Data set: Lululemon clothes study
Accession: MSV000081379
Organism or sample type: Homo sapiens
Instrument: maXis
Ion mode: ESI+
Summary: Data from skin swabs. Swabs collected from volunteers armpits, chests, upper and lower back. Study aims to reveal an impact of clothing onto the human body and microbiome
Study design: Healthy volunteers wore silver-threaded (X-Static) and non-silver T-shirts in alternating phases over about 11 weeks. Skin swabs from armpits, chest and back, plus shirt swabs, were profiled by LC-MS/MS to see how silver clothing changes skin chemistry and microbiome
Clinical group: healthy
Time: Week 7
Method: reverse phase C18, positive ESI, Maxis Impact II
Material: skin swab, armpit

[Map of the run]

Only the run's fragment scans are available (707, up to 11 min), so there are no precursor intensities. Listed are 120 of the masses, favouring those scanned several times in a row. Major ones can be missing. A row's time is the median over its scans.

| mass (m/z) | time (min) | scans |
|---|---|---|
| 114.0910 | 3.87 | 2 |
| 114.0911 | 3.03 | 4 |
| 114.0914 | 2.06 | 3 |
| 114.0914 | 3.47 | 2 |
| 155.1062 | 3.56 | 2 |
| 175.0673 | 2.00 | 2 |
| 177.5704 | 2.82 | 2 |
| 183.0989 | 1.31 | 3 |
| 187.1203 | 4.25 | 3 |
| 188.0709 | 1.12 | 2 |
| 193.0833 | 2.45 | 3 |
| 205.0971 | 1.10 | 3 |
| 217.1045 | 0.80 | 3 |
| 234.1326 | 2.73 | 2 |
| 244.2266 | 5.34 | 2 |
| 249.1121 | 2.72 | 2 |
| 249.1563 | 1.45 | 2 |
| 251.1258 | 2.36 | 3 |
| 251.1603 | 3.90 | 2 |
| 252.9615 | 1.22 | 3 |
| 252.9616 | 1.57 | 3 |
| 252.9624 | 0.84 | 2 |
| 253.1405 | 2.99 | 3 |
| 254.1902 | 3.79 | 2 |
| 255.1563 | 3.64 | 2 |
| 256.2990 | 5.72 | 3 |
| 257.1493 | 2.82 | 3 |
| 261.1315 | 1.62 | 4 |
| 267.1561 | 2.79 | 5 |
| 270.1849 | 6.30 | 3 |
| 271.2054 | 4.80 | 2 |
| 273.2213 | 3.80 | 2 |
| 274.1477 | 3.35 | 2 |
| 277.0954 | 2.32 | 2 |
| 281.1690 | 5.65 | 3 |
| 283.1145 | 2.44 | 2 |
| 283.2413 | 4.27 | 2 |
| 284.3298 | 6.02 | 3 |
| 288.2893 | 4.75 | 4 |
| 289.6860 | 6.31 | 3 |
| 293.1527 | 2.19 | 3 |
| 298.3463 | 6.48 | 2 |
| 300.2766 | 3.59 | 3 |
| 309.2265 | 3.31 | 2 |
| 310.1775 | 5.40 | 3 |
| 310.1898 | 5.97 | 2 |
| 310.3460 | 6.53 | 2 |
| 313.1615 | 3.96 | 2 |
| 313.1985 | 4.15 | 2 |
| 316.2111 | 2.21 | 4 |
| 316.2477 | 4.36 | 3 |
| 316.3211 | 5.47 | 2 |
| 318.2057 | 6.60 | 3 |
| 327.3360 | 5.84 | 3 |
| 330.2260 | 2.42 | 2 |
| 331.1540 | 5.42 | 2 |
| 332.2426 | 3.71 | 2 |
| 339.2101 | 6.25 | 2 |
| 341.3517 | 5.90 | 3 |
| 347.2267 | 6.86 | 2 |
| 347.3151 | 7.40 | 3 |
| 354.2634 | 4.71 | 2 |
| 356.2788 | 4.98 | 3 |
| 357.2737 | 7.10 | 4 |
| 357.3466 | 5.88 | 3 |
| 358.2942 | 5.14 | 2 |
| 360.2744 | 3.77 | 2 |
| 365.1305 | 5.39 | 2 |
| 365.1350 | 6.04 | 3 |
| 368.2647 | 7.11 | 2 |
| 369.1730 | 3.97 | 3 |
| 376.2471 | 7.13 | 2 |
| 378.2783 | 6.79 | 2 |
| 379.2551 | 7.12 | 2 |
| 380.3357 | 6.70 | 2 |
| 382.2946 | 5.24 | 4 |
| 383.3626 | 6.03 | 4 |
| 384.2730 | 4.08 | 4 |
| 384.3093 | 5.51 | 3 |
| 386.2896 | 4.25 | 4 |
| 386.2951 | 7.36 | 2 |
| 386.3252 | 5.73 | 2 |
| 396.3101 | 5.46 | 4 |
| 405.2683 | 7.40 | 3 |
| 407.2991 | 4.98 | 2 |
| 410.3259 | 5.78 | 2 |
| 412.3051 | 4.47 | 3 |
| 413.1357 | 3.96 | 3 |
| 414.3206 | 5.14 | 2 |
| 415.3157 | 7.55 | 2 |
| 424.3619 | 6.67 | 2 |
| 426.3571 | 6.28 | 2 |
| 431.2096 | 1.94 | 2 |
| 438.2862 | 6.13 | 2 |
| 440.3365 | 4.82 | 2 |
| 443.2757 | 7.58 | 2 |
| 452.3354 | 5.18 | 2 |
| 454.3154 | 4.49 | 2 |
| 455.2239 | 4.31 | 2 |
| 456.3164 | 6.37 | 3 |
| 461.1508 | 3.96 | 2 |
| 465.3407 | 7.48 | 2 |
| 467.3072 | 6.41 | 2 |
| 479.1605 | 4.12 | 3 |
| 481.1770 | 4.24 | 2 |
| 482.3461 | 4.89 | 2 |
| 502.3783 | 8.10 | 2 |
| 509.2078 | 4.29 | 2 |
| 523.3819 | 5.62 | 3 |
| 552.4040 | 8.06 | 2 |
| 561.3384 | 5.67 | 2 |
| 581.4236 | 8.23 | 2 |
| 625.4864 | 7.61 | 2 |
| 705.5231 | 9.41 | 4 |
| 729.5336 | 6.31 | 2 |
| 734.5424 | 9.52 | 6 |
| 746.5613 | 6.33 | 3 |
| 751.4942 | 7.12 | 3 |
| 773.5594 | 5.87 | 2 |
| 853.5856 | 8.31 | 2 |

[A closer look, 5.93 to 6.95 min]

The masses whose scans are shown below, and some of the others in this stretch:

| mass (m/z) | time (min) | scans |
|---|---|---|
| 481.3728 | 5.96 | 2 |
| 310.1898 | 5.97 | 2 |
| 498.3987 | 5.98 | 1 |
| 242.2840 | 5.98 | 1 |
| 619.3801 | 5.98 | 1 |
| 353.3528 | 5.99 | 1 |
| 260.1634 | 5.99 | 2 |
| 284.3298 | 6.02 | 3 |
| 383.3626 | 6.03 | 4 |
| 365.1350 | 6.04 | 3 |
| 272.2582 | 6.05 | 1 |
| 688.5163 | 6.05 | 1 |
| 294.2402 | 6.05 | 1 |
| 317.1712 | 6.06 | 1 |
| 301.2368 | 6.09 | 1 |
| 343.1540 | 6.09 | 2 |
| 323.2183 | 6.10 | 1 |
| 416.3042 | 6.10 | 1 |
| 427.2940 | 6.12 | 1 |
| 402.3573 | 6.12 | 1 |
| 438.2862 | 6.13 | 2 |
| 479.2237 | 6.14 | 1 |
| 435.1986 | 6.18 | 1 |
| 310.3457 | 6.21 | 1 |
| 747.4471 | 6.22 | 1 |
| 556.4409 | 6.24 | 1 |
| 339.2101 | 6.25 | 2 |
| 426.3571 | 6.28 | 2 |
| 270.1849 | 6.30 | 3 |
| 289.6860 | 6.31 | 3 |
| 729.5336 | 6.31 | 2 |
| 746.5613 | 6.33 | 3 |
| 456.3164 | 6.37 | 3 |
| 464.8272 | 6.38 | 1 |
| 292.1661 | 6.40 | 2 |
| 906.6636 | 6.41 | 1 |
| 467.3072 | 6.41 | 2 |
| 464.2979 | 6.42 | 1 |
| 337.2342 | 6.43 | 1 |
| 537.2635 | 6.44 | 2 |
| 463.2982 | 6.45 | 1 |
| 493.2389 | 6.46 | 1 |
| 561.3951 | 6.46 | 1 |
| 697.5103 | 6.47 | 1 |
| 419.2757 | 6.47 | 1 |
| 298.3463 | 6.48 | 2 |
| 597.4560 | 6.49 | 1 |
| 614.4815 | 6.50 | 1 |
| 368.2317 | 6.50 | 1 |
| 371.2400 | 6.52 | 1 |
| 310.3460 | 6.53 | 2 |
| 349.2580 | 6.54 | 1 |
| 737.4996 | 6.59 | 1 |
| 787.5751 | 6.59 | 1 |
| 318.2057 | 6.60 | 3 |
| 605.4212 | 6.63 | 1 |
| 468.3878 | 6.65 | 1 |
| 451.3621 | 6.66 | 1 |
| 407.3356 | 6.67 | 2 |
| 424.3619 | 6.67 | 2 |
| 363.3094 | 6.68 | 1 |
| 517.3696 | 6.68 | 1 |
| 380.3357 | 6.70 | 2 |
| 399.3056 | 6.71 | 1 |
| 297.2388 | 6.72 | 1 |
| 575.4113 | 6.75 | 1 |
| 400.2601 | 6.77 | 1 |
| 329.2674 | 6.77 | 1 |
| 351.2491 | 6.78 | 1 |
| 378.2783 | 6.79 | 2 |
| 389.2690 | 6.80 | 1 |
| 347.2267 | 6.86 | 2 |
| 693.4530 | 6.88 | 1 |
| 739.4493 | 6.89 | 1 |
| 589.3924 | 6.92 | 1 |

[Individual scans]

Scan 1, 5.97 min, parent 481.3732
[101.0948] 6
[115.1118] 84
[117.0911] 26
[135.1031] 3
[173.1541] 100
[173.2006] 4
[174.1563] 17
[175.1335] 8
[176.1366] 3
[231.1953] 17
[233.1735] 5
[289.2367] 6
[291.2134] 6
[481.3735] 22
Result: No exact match. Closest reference: PPG (7), CC(O)COC(C)COC(C)COC(C)COC(C)COC(C)COC(C)CO ([M+H]+ 425.3109), shifted by +56.0626 (+C4H8). 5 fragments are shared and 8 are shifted. So [M+H]+ of C25H52O8. Treat the relationship as a lead only.
Annotated peaks: 481.3735: C25H53O8+ (precursor); 291.2134: C15H31O5+; 289.2367: C16H33O4+; 233.1735: C12H25O4+; 231.1953: C13H27O3+; 175.1335: C9H19O3+; 173.1541: C10H21O2+; 117.0911: C6H13O2+; 115.1118: C7H15O+; 101.0948: C6H13O+

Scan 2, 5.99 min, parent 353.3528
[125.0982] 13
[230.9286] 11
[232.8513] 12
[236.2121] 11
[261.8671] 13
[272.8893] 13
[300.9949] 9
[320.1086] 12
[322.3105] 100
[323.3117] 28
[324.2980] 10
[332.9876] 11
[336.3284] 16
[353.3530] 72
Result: Ion formula probably C22H45N2O+. Confidence 0.63.
Annotated peaks: 353.3530: C22H45N2O+ (precursor); 336.3284: C22H42NO+ (NH3 lost); 322.3105: C21H40NO+ (CH5N lost)

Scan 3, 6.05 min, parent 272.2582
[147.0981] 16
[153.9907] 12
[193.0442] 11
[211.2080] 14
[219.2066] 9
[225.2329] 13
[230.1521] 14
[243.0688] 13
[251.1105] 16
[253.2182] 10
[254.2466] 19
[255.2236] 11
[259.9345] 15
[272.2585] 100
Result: Ion formula probably C16H34NO2+.

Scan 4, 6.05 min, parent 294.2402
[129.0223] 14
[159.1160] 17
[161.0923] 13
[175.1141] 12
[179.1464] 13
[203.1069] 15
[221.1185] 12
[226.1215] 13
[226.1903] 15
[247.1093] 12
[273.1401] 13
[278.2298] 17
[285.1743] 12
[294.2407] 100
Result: Composition C16H33NNaO2+; not identified further. This ion alone may not settle the call.

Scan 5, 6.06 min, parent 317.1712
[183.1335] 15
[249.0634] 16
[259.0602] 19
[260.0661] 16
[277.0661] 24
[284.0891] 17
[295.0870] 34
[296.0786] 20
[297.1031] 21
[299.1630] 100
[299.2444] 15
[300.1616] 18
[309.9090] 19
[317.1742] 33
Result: Losses from the precursor: H2O to 299.1630. No confident formula. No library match.

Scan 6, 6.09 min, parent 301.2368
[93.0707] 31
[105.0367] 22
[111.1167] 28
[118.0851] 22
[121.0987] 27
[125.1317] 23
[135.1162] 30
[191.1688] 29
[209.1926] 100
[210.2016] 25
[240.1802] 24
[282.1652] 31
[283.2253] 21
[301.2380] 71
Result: Ion formula probably C17H33O4+.

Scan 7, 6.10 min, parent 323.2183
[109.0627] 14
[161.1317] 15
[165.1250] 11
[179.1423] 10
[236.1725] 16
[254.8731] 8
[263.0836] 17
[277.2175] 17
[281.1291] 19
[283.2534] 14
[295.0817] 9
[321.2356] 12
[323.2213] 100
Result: Ion formula probably C17H32NaO4+. This ion alone may not settle the call.

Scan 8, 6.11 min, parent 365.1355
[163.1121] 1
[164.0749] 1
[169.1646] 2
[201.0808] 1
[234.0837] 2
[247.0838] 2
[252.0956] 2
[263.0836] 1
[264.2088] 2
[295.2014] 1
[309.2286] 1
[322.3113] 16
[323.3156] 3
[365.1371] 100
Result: Composition C20H22NaO5+; not identified further. This ion alone may not settle the call.

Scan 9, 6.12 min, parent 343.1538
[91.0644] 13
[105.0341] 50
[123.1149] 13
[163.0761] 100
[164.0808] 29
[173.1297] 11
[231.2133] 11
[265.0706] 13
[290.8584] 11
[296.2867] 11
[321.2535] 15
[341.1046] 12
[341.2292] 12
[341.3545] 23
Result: Tentatively Di(propylene glycol) dibenzoate, CC(COCC(C)OC(=O)c1ccccc1)OC(=O)c1ccccc1 or a related isomer (C20H22O5, [M+H]+). Some main peaks are unassigned, so the spectrum may be mixed.

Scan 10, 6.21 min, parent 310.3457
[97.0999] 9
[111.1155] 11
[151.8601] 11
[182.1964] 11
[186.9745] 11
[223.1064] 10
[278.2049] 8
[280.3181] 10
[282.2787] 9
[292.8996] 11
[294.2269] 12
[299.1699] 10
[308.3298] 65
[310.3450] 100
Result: Ion formula probably C21H44N+.

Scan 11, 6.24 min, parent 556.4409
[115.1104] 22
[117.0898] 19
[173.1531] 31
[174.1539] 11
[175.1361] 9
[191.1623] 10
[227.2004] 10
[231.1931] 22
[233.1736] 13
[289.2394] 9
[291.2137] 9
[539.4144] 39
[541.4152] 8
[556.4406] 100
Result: Ion formula probably C28H62NO9+. Confidence 0.58.
Annotated peaks: 556.4406: C28H62NO9+ (precursor); 539.4144: C28H59O9+ (NH3 lost); 289.2394: C16H33O4+; 233.1736: C12H25O4+; 231.1931: C13H27O3+; 227.2004: C14H27O2+; 191.1623: C10H23O3+; 173.1531: C10H21O2+; 117.0898: C6H13O2+; 115.1104: C7H15O+
Candidates for C28H58O9 [M+NH4]+, with the chance of each: CCCCOCC(C)OCC(C)OCC(C)OCC(C)OCC(C)OCC(C)OCC(C)OCC(C)O, p=0.13; something else, p=0.87

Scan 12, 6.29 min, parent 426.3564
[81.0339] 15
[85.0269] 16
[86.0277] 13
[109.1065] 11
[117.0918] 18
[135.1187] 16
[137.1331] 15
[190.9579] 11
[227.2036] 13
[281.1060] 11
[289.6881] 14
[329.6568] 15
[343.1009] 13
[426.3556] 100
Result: Composition C25H48NO4+; not identified further. This scan alone may not settle the call.

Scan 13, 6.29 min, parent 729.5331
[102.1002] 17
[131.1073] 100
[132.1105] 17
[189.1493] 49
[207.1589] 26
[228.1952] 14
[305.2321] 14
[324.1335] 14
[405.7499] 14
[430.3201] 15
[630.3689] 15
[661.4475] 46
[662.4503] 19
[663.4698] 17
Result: Composition C37H77O13+; not identified further. This scan alone may not settle the call.

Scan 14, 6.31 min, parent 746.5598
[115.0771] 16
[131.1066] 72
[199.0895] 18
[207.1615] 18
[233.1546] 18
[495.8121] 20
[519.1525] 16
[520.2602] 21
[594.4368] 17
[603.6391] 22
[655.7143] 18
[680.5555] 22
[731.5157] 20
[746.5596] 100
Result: Ion formula probably C37H80NO13+. This ion alone may not settle the call.

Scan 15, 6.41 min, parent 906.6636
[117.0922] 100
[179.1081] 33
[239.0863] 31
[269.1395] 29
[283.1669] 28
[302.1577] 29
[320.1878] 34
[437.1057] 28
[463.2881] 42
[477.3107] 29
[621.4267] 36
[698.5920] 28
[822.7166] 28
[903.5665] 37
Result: Ion formula probably C45H96NO16+. This ion alone may not settle the call.

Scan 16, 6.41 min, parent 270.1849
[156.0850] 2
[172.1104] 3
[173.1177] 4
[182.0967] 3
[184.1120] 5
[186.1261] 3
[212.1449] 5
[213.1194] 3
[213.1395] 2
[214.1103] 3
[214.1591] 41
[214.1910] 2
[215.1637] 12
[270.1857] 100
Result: Ion C18H24NO+, likely [M+H]+ of C18H23NO; structure open. This scan alone may not settle the call. Confidence 0.90.
Annotated peaks: 270.1857: C18H24NO+ (precursor); 214.1591: C15H20N+ (C3H4O lost); 212.1449: C15H18N+ (C3H6O lost); 186.1261: C13H16N+ (C5H8O lost); 184.1120: C13H14N+ (C5H10O lost); 182.0967: C13H12N+ (C5H12O lost); 172.1104: C12H14N+ (C6H10O lost)

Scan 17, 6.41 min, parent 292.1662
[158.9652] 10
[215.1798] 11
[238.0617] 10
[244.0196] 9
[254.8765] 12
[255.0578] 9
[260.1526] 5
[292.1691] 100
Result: Ion formula probably C18H23NNaO+. This ion alone may not settle the call.

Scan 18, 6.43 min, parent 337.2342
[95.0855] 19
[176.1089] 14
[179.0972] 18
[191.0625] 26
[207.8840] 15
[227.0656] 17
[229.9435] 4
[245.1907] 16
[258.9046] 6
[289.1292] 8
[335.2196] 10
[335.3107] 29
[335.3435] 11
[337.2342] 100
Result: Composition C18H34NaO4+; not identified further. This ion alone may not settle the call.

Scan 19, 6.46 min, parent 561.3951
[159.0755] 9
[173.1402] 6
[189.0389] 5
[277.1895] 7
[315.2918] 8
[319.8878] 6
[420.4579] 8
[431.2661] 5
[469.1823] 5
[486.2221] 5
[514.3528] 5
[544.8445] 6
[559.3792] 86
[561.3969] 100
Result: Ion formula probably C28H58NaO9+. This ion alone may not settle the call.

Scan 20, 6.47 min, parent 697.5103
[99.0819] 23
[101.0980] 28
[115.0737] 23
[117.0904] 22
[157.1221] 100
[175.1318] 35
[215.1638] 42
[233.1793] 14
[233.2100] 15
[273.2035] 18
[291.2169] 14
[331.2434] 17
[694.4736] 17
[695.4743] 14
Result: Tentatively PPG (12), CC(O)COC(C)COC(C)COC(C)COC(C)COC(C)COC(C)COC(C)COC(C)COC(C)COC(C)COC(C)CO or a related isomer (C36H74O13, [M+H-H2O]+). Confidence 0.58.
Annotated peaks: 331.2434: C25H31+; 291.2169: C15H31O5+; 273.2035: C15H29O4+; 233.2100: C13H29O3+; 215.1638: C12H23O3+; 175.1318: C9H19O3+; 157.1221: C9H17O2+; 117.0904: C6H13O2+; 115.0737: C6H11O2+; 101.0980: C6H13O+; 99.0819: C6H11O+
Candidates for C36H74O13 [M+H-H2O]+, with the chance of each: PPG (12), CC(O)COC(C)COC(C)COC(C)COC(C)COC(C)COC(C)COC(C)COC(C)COC(C)COC(C)COC(C)CO, p=0.41; something else, p=0.59

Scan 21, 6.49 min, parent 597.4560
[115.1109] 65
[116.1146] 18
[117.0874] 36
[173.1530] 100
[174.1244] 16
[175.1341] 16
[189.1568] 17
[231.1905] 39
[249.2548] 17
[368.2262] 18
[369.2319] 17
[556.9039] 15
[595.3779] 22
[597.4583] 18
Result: Ion formula probably C31H65O10+. This scan alone may not settle the call. Some main peaks are unassigned, so the spectrum may be mixed.

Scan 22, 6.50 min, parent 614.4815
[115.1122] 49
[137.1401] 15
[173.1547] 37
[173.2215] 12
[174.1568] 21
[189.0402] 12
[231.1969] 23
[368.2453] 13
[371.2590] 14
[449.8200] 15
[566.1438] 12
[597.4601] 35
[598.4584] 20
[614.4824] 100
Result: Composition C31H68NO10+; not identified further. This scan alone may not settle the call.

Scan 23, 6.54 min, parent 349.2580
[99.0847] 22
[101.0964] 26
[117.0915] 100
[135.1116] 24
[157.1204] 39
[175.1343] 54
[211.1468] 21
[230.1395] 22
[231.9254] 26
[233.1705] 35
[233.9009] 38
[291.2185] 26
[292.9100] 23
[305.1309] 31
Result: Ion formula probably C18H37O6+. Some main peaks are unassigned, so the spectrum may be mixed.

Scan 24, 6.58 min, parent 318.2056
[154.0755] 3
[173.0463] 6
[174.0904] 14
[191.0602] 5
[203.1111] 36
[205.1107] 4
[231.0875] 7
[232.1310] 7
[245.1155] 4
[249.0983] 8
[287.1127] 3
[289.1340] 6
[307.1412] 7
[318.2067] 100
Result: Ion formula probably C19H28NO3+.

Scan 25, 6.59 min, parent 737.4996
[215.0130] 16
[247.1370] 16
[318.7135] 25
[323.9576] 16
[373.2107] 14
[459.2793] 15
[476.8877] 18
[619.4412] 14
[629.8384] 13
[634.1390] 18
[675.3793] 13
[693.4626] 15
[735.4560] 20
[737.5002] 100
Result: Ion formula probably C36H74NaO13+. This ion alone may not settle the call. Some main peaks are unassigned, so the spectrum may be mixed.

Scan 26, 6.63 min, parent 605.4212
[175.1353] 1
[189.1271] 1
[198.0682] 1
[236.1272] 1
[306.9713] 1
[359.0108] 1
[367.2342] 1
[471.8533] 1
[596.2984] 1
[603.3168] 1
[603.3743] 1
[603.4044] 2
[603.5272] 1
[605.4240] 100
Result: Ion formula probably C30H62NaO10+. This ion alone may not settle the call.

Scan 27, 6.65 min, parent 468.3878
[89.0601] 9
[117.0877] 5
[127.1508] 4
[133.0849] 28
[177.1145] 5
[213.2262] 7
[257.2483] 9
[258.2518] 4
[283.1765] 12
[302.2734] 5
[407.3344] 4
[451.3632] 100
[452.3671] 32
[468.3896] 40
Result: Tentatively Hexaethylene glycol monododecyl ether, CCCCCCCCCCCCOCCOCCOCCOCCOCCOCCO or a related isomer (C24H50O7, [M+NH4]+). Confidence 0.67. Likely class: Organooxygen compounds.
Annotated peaks: 468.3896: C24H54NO7+ (precursor); 451.3632: C24H51O7+ (NH3 lost); 407.3344: C22H47O6+ (C2H7NO lost); 283.1765: C12H27O7+; 257.2483: C16H33O2+

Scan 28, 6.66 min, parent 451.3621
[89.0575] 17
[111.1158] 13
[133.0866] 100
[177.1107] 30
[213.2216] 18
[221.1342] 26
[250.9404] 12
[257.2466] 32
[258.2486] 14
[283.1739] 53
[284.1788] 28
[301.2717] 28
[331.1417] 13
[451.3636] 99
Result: Appears at about the same time as scan 27, and together they fit one molecule, C24H50O7, as [M+NH4]+ there and [M+H]+ here. The ion is then C24H51O7+.
Annotated peaks: 451.3636: C24H51O7+ (precursor); 301.2717: C18H37O3+; 283.1739: C12H27O7+; 257.2466: C16H33O2+; 213.2216: C14H29O+; 111.1158: C8H15+
Candidates for C24H50O7 [M+H]+, with the chance of each: Hexaethylene glycol monododecyl ether, CCCCCCCCCCCCOCCOCCOCCOCCOCCOCCO, p=0.38; CCCCCCCCOCCOCCOCCOCCOCCOCCCCCCO, p=0.06; CCCCCCCC(CCCC)OCCOCCOCCOCCOCCOCCO, p=0.06; CCCCCCCCCCCCC(O)COCCOCCOCCOCCOCCO, p=0.04; CCCCCCCOCCOCCOCCOCCOCCOCCOCCCCC, p=0.04; something else, p=0.42

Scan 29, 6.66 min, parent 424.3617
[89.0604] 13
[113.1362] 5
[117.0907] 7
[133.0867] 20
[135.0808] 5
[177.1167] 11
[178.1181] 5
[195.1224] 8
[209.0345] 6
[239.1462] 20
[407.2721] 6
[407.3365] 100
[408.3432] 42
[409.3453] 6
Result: Likely Laureth-5, CCCCCCCCCCCCOCCOCCOCCOCCOCCO or a close isomer (C22H46O6, [M+NH4]+). Confidence 0.77. Likely class: Organooxygen compounds.
Annotated peaks: 407.3365: C22H47O6+ (NH3 lost); 195.1224: C8H19O5+; 135.0808: C9H11O+; 117.0907: C6H13O2+

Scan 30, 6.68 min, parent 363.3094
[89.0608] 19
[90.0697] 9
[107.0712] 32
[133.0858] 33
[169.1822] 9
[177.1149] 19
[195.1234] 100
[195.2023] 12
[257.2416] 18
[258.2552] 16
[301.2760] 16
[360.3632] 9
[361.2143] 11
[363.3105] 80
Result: Tentatively 3,6,9,12-Tetraoxatetracosan-1-ol, CCCCCCCCCCCCOCCOCCOCCOCCO or a related isomer (C20H42O5, [M+H]+). Confidence 0.58. Likely class: Organooxygen compounds.
Annotated peaks: 363.3105: C20H43O5+ (precursor); 301.2760: C18H37O3+ (C2H6O2 lost); 195.1234: C8H19O5+; 107.0712: C4H11O3+
Candidates for C20H42O5 [M+H]+, with the chance of each: 3,6,9,12-Tetraoxatetracosan-1-ol, CCCCCCCCCCCCOCCOCCOCCOCCO, p=0.21; 2-[2-[2-(2-dodecan-5-yloxyethoxy)ethoxy]ethoxy]ethanol, CCCCCCCC(CCCC)OCCOCCOCCOCCO, p=0.04; something else, p=0.75

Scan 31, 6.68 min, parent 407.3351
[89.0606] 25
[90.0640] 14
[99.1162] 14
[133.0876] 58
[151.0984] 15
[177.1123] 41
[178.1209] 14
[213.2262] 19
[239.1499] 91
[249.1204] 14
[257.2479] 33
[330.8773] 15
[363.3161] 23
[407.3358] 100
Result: Appears at about the same time as scan 29, and together they fit one molecule, C22H46O6, as [M+NH4]+ there and [M+H]+ here. Tentatively Laureth-5, CCCCCCCCCCCCOCCOCCOCCOCCOCCO or a related isomer (C22H46O6, [M+H]+). Confidence 0.58. Likely class: Organooxygen compounds.
Annotated peaks: 407.3358: C22H47O6+ (precursor); 257.2479: C16H33O2+; 239.1499: C10H23O6+; 151.0984: C6H15O4+; 99.1162: C7H15+
Candidates for C22H46O6 [M+H]+, with the chance of each: Laureth-5, CCCCCCCCCCCCOCCOCCOCCOCCOCCO, p=0.43; CCCCCCCC(C)CCCOCCOCCOCCOCCOCCO, p=0.04; CCCCCC(C)CCCCCOCCOCCOCCOCCOCCO, p=0.03; CCCCCCCCC(C)CCOCCOCCOCCOCCOCCO, p=0.03; something else, p=0.47

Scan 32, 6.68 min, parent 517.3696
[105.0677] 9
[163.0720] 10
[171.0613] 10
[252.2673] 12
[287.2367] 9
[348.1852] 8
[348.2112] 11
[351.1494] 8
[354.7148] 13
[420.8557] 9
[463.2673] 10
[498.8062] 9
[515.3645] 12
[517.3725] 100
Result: Ion formula probably C26H54NaO8+. This ion alone may not settle the call.

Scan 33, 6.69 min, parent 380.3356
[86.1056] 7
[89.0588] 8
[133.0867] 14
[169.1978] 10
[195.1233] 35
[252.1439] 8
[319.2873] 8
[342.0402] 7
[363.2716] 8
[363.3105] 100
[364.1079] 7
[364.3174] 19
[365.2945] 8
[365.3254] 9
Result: Comes out with scan 30, and together they fit one molecule, C20H42O5, as [M+H]+ there and [M+NH4]+ here. Likely 3,6,9,12-Tetraoxatetracosan-1-ol, CCCCCCCCCCCCOCCOCCOCCOCCO or a close isomer (C20H42O5, [M+NH4]+). Confidence 0.79.
Annotated peaks: 363.3105: C20H43O5+ (NH3 lost); 319.2873: C18H39O4+ (C2H7NO lost); 195.1233: C8H19O5+

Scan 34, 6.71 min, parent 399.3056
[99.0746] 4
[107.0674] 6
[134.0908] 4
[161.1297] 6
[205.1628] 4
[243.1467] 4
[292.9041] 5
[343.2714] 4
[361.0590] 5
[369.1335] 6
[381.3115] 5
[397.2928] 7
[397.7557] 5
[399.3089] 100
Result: Ion formula probably C21H44NaO5+. This ion alone may not settle the call.

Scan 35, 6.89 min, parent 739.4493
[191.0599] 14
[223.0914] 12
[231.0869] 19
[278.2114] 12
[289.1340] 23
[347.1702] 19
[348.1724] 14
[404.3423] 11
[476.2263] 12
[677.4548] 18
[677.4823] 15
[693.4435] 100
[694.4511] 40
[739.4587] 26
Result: Losses from the precursor: CH2O2 to 693.4435. No confident formula. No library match.

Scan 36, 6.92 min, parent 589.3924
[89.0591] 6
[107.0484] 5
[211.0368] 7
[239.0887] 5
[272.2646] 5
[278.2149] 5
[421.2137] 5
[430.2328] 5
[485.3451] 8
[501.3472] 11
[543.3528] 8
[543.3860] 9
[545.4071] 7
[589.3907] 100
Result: Losses from the precursor: CO2 to 545.4071, CH2O2 to 543.3860, C2H6O to 543.3528. Small ions: 89.0591 C4H9O2+. Possible markers: 89.0591 (polyethylene glycol unit). No confident formula. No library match.

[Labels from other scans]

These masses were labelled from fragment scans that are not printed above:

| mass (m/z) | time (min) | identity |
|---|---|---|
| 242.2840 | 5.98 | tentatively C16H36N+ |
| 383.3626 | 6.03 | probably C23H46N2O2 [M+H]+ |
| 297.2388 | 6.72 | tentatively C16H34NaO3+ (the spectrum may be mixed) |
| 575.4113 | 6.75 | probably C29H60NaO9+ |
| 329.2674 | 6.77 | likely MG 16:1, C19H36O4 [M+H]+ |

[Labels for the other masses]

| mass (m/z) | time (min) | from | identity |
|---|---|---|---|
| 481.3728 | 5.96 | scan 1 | probably C25H52O8 [M+H]+ |
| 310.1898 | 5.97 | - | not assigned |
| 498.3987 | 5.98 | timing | probably [M+NH4]+ of the molecule that gives 481.3728 (C25H52O8) |
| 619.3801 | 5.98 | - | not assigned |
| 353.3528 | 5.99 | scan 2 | tentatively C22H45N2O+ |
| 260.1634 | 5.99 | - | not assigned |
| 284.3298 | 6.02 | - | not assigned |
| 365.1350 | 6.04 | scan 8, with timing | probably [M+Na]+ of the molecule that gives 343.1540 (tentatively Di(propylene glycol) dibenzoate or an isomer), usually a lab contaminant |
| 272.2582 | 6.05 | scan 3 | tentatively C16H34NO2+ |
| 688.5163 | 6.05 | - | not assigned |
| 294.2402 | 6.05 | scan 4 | probably C16H33NNaO2+ |
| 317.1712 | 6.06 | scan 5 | not assigned |
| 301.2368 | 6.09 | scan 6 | tentatively C17H33O4+ |
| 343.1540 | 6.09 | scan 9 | tentatively Di(propylene glycol) dibenzoate or an isomer, C20H22O5 [M+H]+ (the spectrum may be mixed), usually a lab contaminant |
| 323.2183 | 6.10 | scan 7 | tentatively C17H32NaO4+ |
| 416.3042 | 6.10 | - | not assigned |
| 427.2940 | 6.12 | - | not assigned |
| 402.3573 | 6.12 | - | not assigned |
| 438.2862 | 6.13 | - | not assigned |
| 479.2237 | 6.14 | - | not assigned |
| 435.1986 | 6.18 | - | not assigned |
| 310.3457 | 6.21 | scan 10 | tentatively C21H44N+ |
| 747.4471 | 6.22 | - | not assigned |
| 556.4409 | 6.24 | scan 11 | tentatively C28H62NO9+ |
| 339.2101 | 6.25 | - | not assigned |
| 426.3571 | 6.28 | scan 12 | probably C25H48NO4+ |
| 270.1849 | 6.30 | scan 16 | probably C18H23NO [M+H]+ |
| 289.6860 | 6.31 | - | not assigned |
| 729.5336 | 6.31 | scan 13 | probably C37H77O13+ |
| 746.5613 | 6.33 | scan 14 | tentatively C37H80NO13+ |
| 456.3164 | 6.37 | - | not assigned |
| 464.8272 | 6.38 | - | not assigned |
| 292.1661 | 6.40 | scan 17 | tentatively C18H23NNaO+ |
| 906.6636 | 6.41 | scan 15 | tentatively C45H96NO16+ |
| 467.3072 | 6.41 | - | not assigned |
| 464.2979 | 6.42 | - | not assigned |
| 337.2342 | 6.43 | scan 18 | probably C18H34NaO4+ |
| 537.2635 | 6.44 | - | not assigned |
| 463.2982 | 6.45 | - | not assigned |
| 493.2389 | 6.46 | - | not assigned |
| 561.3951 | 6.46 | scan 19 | tentatively C28H58NaO9+ |
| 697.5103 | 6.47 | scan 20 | tentatively PPG (12) or an isomer, C36H74O13 [M+H-H2O]+, usually a lab contaminant |
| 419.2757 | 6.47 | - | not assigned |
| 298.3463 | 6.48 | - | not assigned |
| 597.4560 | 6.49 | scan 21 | tentatively C31H65O10+ (the spectrum may be mixed) |
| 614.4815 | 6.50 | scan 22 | probably C31H68NO10+ |
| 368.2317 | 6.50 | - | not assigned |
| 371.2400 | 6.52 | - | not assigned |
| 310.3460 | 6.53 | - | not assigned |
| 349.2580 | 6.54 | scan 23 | tentatively C18H37O6+ (the spectrum may be mixed) |
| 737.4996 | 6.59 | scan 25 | tentatively C36H74NaO13+ (the spectrum may be mixed) |
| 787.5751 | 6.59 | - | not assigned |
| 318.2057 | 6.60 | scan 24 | tentatively C19H28NO3+ |
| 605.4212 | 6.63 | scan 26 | tentatively C30H62NaO10+ |
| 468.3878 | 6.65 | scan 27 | tentatively Hexaethylene glycol monododecyl ether or an isomer, C24H50O7 [M+NH4]+, usually a lab contaminant |
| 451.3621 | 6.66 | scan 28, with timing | probably [M+H]+ of the molecule that gives 468.3878 (tentatively Hexaethylene glycol monododecyl ether or an isomer), usually a lab contaminant |
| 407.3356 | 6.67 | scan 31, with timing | probably [M+H]+ of the molecule that gives 424.3619 (likely Laureth-5 or an isomer), usually a lab contaminant |
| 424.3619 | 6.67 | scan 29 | likely Laureth-5 or an isomer, C22H46O6 [M+NH4]+, usually a lab contaminant |
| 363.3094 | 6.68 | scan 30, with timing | probably [M+H]+ of the molecule that gives 380.3357 (likely 3,6,9,12-Tetraoxatetracosan-1-ol or an isomer), usually a lab contaminant |
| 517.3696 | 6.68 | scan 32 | tentatively C26H54NaO8+ |
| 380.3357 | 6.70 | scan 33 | likely 3,6,9,12-Tetraoxatetracosan-1-ol or an isomer, C20H42O5 [M+NH4]+, usually a lab contaminant |
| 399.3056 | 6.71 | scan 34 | tentatively C21H44NaO5+ |
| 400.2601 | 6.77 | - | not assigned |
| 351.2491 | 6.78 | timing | probably [M+Na]+ of the molecule that gives 329.2674 (likely MG 16:1) |
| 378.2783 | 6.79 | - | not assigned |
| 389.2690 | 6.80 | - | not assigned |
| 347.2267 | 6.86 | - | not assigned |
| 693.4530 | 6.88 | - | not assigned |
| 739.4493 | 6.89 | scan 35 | not assigned |
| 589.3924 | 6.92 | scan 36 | not assigned |

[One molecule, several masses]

- At 5.96 min, 2 masses probably come from one molecule, C25H52O8: 481.3728 [M+H]+ and 498.3987 [M+NH4]+.
- At 6.09 min, 2 masses probably come from one molecule, tentatively Di(propylene glycol) dibenzoate or an isomer (C20H22O5), usually a lab contaminant: 343.1540 [M+H]+ and 365.1350 [M+Na]+.
- At 6.65 min, 2 masses probably come from one molecule, tentatively Hexaethylene glycol monododecyl ether or an isomer (C24H50O7), usually a lab contaminant: 468.3878 [M+NH4]+ and 451.3621 [M+H]+.
- At 6.67 min, 2 masses probably come from one molecule, likely Laureth-5 or an isomer (C22H46O6), usually a lab contaminant: 424.3619 [M+NH4]+ and 407.3356 [M+H]+.
- At 6.70 min, 2 masses probably come from one molecule, likely 3,6,9,12-Tetraoxatetracosan-1-ol or an isomer (C20H42O5), usually a lab contaminant: 380.3357 [M+NH4]+ and 363.3094 [M+H]+.
- At 6.77 min, 2 masses probably come from one molecule, likely MG 16:1 (C19H36O4): 329.2674 [M+H]+ and 351.2491 [M+Na]+.